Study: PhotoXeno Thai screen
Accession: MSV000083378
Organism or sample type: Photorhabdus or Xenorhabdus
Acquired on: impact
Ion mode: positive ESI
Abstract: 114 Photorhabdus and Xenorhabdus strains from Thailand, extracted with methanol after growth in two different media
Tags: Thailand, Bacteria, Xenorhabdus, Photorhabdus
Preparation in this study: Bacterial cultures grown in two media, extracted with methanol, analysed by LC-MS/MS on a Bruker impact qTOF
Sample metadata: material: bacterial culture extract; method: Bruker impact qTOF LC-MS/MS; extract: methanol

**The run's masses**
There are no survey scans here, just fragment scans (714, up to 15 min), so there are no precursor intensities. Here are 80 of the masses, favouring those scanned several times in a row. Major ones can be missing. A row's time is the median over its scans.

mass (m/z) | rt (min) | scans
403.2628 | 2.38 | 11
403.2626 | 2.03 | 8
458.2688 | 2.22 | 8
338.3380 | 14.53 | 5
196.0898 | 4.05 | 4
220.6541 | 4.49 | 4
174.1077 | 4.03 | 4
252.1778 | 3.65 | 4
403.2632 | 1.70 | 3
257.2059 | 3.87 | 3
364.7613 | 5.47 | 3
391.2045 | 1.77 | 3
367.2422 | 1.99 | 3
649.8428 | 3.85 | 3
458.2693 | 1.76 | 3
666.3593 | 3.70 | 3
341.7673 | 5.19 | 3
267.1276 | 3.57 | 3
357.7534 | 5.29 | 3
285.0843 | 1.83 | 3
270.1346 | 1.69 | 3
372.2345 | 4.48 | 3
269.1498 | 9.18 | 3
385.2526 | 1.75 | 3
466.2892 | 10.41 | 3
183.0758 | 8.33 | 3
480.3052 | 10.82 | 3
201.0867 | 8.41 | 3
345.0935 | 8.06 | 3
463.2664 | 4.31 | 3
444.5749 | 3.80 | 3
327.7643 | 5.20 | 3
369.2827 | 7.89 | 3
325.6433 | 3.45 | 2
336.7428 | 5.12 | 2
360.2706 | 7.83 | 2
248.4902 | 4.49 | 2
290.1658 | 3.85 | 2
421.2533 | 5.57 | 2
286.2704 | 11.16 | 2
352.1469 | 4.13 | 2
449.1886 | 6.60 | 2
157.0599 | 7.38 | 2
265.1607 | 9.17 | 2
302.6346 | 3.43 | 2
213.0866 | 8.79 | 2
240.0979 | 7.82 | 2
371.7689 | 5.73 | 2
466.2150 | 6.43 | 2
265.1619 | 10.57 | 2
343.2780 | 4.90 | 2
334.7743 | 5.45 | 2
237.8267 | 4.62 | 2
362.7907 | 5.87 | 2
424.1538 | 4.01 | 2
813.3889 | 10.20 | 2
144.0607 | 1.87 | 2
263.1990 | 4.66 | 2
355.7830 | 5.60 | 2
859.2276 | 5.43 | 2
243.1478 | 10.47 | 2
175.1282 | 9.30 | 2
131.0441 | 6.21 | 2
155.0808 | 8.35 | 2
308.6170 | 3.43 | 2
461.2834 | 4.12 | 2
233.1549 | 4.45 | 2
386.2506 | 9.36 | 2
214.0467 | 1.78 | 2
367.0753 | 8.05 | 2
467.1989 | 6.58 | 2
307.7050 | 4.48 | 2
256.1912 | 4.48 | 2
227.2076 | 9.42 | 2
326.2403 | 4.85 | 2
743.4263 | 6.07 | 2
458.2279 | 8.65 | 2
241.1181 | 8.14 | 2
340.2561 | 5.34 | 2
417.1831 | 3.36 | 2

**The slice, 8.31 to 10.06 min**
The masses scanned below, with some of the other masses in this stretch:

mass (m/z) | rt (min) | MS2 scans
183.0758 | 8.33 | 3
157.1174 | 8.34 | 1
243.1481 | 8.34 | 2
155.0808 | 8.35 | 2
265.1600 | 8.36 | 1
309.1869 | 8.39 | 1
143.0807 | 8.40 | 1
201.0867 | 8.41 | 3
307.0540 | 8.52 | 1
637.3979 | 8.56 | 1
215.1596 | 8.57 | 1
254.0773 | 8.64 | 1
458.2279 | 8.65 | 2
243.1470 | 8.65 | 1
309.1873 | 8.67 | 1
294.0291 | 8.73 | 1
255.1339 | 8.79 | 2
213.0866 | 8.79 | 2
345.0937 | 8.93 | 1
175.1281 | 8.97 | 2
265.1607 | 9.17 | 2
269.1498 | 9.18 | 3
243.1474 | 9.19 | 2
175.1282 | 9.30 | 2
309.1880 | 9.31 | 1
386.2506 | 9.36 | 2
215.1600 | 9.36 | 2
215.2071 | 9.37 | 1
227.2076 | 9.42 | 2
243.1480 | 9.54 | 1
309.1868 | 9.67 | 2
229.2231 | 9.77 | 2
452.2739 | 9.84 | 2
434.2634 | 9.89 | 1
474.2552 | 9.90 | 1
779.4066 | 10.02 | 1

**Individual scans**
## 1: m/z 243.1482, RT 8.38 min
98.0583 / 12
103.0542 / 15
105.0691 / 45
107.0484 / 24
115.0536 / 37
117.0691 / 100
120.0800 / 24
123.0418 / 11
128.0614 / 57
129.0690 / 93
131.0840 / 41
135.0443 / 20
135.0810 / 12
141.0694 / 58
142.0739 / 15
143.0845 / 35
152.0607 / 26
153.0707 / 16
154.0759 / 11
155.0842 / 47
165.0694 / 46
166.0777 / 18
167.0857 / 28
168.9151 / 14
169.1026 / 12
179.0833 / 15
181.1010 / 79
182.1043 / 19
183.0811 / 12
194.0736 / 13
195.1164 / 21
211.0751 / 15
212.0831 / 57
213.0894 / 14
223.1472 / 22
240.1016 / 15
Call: Formula candidates: C15H19N2O+ 0.60. The first would be C15H18N2O as [M+H]+. If C15H19N2O+: fragments: 183.0811 C13H11O+, 181.1010 C14H13+, 179.0833 C14H11+, 167.0857 C13H11+, 165.0694 C13H9+, 155.0842 C12H11+, 153.0707 C12H9+, 143.0845 C11H11+, 141.0694 C11H9+, 135.0810 C9H11O+, 131.0840 C10H11+, 129.0690 C10H9+, 120.0800 C8H10N+, 117.0691 C9H9+, 115.0536 C9H7+, 107.0484 C7H7O+, 105.0691 C8H9+, 103.0542 C8H7+, 98.0583 C5H8NO+.

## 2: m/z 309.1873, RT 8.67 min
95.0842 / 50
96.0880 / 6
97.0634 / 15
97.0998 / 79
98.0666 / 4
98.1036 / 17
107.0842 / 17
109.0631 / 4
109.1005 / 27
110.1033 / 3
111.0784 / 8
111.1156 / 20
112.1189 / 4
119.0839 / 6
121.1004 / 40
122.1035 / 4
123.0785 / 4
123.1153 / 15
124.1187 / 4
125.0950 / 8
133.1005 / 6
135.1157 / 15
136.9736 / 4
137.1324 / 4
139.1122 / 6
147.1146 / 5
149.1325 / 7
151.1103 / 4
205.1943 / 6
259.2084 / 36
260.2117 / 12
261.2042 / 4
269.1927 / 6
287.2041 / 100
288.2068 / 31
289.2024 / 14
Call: Fragments with one fitting formula: 149.1325 C11H17+, 111.1156 C8H15+, 97.0998 C7H13+.

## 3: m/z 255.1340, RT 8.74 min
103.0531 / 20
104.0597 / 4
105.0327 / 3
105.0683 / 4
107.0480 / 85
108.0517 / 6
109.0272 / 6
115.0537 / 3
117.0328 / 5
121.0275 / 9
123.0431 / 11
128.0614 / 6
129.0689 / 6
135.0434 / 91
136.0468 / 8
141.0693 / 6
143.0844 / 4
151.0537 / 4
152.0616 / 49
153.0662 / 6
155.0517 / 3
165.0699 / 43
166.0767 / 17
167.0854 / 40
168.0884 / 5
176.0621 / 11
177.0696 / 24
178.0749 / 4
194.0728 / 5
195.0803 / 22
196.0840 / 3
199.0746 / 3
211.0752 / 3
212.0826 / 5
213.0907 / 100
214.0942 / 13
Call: Formula candidates: C17H19O2+ 0.40.

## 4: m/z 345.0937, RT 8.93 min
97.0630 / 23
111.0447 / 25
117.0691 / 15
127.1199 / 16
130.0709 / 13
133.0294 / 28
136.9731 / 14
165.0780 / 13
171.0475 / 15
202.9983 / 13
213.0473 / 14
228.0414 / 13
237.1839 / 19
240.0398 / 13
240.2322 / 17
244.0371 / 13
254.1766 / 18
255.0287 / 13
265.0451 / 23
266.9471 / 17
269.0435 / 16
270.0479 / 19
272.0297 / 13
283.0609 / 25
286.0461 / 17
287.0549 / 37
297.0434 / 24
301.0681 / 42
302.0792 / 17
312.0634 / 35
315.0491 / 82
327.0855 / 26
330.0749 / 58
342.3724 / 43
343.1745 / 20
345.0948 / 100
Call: Likely formula C18H16O7 ([M+H]+, ion C18H17O7+). Confidence 0.82.
Peak formulas, by exact mass:
  m/z 345.0948 precursor
  m/z 327.0855 C18H15O6+ (loss of H2O)
  m/z 315.0491 C16H11O7+ (loss of C2H6)
  m/z 301.0681 C16H13O6+ (loss of C2H4O)
  m/z 287.0549 C15H11O6+ (loss of C3H6O)
  m/z 283.0609 C16H11O5+ (loss of C2H6O2)
  m/z 269.0435 C15H9O5+ (loss of C3H8O2)
  m/z 265.0451 C16H9O4+
  m/z 133.0294 C8H5O2+
  m/z 117.0691 C9H9+
  m/z 111.0447 C6H7O2+
  m/z 97.0630 C6H9O+

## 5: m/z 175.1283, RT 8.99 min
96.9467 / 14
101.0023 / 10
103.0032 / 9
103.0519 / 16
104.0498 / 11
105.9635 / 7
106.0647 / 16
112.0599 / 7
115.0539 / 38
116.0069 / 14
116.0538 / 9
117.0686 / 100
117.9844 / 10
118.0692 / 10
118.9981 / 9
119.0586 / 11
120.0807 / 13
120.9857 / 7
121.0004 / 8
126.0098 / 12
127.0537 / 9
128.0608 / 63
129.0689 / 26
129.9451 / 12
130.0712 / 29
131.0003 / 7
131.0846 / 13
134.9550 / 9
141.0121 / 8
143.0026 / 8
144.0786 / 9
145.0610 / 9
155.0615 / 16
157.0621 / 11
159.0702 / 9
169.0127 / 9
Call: Mass differences fit C2H7N to 130.0712.

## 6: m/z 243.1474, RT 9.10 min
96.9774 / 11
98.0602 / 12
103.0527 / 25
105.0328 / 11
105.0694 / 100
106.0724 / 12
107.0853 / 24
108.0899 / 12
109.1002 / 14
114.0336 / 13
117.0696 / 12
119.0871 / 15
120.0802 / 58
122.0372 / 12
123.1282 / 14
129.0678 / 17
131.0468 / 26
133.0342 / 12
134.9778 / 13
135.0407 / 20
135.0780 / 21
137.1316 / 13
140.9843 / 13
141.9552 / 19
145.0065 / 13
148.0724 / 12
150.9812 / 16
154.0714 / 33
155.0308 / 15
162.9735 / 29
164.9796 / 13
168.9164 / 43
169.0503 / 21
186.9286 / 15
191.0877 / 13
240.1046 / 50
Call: Best ion formula, uncertain: C15H19N2O+. Some main peaks are unassigned, so the spectrum may be mixed.

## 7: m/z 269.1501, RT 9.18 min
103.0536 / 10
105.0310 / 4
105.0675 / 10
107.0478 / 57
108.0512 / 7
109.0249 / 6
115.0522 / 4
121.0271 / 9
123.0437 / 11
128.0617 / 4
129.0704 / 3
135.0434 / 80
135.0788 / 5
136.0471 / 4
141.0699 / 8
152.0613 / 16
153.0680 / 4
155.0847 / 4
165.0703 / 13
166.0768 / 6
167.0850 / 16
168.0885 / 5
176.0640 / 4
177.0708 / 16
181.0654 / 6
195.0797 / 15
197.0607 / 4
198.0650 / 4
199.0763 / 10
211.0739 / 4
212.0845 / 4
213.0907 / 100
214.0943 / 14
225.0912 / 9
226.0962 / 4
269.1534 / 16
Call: Likely calcium adduct ion: CaC15H26Na+. Confidence 0.51.

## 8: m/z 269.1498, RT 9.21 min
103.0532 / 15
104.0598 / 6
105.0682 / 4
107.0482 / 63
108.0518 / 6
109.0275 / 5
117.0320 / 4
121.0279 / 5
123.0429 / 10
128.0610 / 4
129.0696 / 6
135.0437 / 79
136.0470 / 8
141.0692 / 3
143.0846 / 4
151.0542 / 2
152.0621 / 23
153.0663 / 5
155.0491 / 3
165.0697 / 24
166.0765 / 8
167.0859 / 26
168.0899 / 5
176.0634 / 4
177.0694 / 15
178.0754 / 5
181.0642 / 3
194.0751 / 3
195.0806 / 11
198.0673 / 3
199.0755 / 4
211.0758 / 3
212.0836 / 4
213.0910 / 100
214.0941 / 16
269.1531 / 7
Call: Best ion formula, uncertain: C18H21O2+. A better scan would help confirm this. Confidence 0.66.
Peak formulas, by exact mass:
  m/z 269.1531 precursor
  m/z 213.0910 C14H13O2+ (loss of C4H8)
  m/z 199.0755 C13H11O2+ (loss of C5H10)
  m/z 195.0806 C14H11O+ (loss of C4H10O)
  m/z 167.0859 C13H11+
  m/z 165.0697 C13H9+
  m/z 135.0437 C8H7O2+
  m/z 129.0696 C10H9+
  m/z 123.0429 C7H7O2+
  m/z 121.0279 C7H5O2+
  m/z 109.0275 C6H5O2+
  m/z 107.0482 C7H7O+
  m/z 105.0682 C8H9+
  m/z 103.0532 C8H7+

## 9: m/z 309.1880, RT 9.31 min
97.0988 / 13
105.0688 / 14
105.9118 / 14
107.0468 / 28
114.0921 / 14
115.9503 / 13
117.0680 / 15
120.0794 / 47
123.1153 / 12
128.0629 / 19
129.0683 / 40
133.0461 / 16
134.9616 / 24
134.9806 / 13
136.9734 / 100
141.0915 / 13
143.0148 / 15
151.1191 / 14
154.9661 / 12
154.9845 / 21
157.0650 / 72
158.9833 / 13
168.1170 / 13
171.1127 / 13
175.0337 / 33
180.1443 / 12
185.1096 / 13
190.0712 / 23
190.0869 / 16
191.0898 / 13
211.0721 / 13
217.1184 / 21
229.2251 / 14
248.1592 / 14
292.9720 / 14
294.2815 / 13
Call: Mass differences fit C5H7NO3 to 180.1443. Fragments with one fitting formula: 97.0988 C7H13+.

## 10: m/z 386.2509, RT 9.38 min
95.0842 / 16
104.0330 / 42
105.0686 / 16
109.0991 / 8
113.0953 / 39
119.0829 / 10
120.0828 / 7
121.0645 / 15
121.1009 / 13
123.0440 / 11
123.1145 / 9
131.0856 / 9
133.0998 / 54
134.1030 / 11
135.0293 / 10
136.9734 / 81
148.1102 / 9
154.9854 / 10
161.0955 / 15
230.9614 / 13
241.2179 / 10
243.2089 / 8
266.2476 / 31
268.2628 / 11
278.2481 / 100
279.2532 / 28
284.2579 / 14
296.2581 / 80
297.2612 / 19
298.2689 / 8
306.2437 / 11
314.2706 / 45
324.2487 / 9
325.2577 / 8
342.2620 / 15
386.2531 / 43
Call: Likely formula C20H35NO6 ([M+H]+, ion C20H36NO6+). Confidence 0.79.
Peak formulas, by exact mass:
  m/z 386.2531 precursor
  m/z 342.2620 C19H36NO4+ (loss of CO2)
  m/z 324.2487 C19H34NO3+ (loss of CH2O3)
  m/z 314.2706 C18H36NO3+ (loss of C2O3)
  m/z 306.2437 C19H32NO2+ (loss of CH4O4)
  m/z 298.2689 C18H36NO2+ (loss of C2O4)
  m/z 296.2581 C18H34NO2+ (loss of C2H2O4)
  m/z 284.2579 C17H34NO2+
  m/z 278.2481 C18H32NO+
  m/z 268.2628 C17H34NO+
  m/z 266.2476 C17H32NO+
  m/z 243.2089 C18H27+
  m/z 161.0955 C11H13O+
  m/z 148.1102 C10H14N+
  m/z 135.0293 C4H7O5+
  m/z 133.0998 C10H13+
  m/z 131.0856 C10H11+
  m/z 123.1145 C9H15+
  m/z 123.0440 C7H7O2+
  m/z 121.1009 C9H13+
  m/z 121.0645 C8H9O+
  m/z 113.0953 C7H13O+
  m/z 109.0991 C8H13+
  m/z 105.0686 C8H9+
  m/z 104.0330 C3H6NO3+
  m/z 95.0842 C7H11+

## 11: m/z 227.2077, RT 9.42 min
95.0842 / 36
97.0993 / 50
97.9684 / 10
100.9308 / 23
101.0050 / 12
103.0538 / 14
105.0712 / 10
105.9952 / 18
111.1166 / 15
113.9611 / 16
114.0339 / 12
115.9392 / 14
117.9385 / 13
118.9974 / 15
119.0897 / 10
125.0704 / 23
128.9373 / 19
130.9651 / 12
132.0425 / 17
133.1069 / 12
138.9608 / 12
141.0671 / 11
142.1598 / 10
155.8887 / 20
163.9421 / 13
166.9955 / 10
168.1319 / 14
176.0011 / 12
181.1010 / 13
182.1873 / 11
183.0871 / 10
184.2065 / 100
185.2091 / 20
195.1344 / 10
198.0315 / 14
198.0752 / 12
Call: Mass differences fit CH3NO to 182.1873. Fragments with one fitting formula: 97.0993 C7H13+. Formula candidates: C13H27N2O+ 0.09.

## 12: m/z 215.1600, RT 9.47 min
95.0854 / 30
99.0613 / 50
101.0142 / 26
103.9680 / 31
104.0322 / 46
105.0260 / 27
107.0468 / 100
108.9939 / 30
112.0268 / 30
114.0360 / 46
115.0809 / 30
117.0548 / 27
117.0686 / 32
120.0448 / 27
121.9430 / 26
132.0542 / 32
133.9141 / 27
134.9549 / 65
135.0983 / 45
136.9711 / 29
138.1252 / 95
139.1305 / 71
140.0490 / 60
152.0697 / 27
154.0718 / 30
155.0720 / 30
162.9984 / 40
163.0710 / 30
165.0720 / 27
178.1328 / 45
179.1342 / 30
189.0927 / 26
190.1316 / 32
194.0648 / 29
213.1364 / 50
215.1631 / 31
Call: No annotation.

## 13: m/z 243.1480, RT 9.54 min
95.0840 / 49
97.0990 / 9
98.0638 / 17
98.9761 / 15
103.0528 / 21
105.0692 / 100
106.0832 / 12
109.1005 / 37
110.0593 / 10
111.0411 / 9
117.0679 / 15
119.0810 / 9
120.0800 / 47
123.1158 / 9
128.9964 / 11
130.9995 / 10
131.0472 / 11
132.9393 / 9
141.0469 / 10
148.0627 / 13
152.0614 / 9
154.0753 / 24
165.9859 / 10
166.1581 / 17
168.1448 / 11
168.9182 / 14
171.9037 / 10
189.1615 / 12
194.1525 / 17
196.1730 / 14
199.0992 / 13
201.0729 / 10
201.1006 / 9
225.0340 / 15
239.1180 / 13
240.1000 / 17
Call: Best ion formula, uncertain: C15H19N2O+. A better scan would help confirm this. Confidence 0.81.
Peak formulas, by exact mass:
  m/z 201.1006 C12H13N2O+ (loss of C3H6)
  m/z 131.0472 C9H7O+
  m/z 123.1158 C9H15+
  m/z 120.0800 C8H10N+
  m/z 117.0679 C9H9+
  m/z 110.0593 C6H8NO+
  m/z 109.1005 C8H13+
  m/z 105.0692 C8H9+
  m/z 103.0528 C8H7+
  m/z 97.0990 C7H13+
  m/z 95.0840 C7H11+

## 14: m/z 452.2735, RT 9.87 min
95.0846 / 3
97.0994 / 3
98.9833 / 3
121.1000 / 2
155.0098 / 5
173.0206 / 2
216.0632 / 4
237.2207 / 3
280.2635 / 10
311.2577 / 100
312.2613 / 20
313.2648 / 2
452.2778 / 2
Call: Fragments are those of a lysophosphatidylethanolamine. Mass fits LPE 16:1, C21H42NO7P, as [M+H]+.
Peak formulas, by exact mass:
  m/z 452.2778 precursor
  m/z 311.2577 C19H35O3+
  m/z 280.2635 C18H34NO+
  m/z 155.0098 C3H8O5P+

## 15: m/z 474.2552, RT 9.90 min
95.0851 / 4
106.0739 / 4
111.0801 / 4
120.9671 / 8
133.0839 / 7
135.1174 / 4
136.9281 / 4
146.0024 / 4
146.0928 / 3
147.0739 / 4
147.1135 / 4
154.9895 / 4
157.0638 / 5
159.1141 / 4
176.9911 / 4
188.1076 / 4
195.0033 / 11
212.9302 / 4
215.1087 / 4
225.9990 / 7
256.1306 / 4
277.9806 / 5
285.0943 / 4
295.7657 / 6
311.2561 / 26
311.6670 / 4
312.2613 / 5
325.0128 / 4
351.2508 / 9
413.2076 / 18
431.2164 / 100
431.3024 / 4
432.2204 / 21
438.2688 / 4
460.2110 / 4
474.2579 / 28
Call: Comes out with scan 14, and together they fit one molecule, C21H42NO7P, as [M+H]+ there and [M+Na]+ here. The ion is then C21H42NNaO7P+.
Peak formulas, by exact mass:
  m/z 474.2579 precursor
  m/z 431.2164 C19H37NaO7P+ (loss of C2H5N)
  m/z 413.2076 C19H35NaO6P+ (loss of C2H7NO)
  m/z 351.2508 C19H36NaO4+
  m/z 176.9911 C3H7NaO5P+
  m/z 157.0638 C11H9O+
  m/z 133.0839 C6H13O3+
  m/z 120.9671 C2H2O4P+
  m/z 95.0851 C7H11+

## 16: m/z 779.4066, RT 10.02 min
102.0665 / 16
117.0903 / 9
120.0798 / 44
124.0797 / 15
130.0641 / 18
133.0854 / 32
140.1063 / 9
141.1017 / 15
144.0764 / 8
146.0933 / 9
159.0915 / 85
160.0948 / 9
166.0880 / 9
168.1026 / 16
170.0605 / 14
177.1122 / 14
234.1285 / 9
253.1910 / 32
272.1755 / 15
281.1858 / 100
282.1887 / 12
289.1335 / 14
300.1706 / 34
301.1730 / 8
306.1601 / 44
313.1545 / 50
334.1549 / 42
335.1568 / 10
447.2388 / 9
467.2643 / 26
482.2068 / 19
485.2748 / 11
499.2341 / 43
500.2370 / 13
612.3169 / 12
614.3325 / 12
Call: Likely formula C44H54N6O7 ([M+H]+, ion C44H55N6O7+). Confidence 0.94.
Peak formulas, by exact mass:
  m/z 306.1601 C19H20N3O+
  m/z 289.1335 C19H17N2O+
  m/z 272.1755 C16H22N3O+
  m/z 234.1285 C17H16N+
  m/z 170.0605 C11H8NO+
  m/z 168.1026 C9H14NO2+
  m/z 159.0915 C10H11N2+
  m/z 144.0764 C5H10N3O2+
  m/z 141.1017 C7H13N2O+
  m/z 140.1063 C8H14NO+
  m/z 130.0641 C9H8N+
  m/z 120.0798 C8H10N+
  m/z 117.0903 C6H13O2+
  m/z 102.0665 C3H8N3O+

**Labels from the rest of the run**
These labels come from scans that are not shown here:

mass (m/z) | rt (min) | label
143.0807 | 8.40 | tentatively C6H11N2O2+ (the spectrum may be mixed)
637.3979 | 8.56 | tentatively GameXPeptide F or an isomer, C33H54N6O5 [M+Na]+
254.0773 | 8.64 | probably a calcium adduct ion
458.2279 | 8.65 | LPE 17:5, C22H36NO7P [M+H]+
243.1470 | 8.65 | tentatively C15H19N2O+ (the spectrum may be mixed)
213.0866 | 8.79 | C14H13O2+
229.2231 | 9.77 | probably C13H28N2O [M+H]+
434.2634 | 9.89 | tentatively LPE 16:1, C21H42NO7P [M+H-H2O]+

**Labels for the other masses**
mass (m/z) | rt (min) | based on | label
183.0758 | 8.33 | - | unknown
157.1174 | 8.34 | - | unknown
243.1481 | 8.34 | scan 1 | unknown
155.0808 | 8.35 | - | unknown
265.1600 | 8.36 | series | probably a PEG-type polymer or detergent, in a series with steps of C2H4O
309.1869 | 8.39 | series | probably a PEG-type polymer or detergent, in a series with steps of C2H4O
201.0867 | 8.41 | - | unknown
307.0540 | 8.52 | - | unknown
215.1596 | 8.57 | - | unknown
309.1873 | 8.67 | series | probably a PEG-type polymer or detergent, in a series with steps of C2H4O
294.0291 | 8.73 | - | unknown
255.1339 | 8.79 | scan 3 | unknown
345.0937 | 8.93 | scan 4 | probably C18H16O7 [M+H]+
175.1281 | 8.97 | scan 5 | unknown
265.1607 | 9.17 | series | probably a PEG-type polymer or detergent, in a series with steps of C2H4O
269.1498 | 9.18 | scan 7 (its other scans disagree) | probably a calcium adduct ion
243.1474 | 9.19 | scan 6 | tentatively C15H19N2O+ (the spectrum may be mixed)
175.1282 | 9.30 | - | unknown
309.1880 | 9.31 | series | probably a PEG-type polymer or detergent, in a series with steps of C2H4O
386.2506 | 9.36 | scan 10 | probably C20H35NO6 [M+H]+
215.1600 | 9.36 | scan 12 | unknown
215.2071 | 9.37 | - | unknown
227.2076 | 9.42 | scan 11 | unknown
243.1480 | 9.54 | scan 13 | tentatively C15H19N2O+
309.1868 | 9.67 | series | probably a PEG-type polymer or detergent, in a series with steps of C2H4O
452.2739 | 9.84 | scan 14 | LPE 16:1, C21H42NO7P [M+H]+
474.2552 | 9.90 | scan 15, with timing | probably [M+Na]+ of the molecule that gives 452.2739 (LPE 16:1)
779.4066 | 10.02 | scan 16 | probably C44H54N6O7 [M+H]+

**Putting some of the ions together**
- At 9.84 min, 2 masses probably come from one molecule, LPE 16:1 (C21H42NO7P): 452.2739 [M+H]+ and 474.2552 [M+Na]+.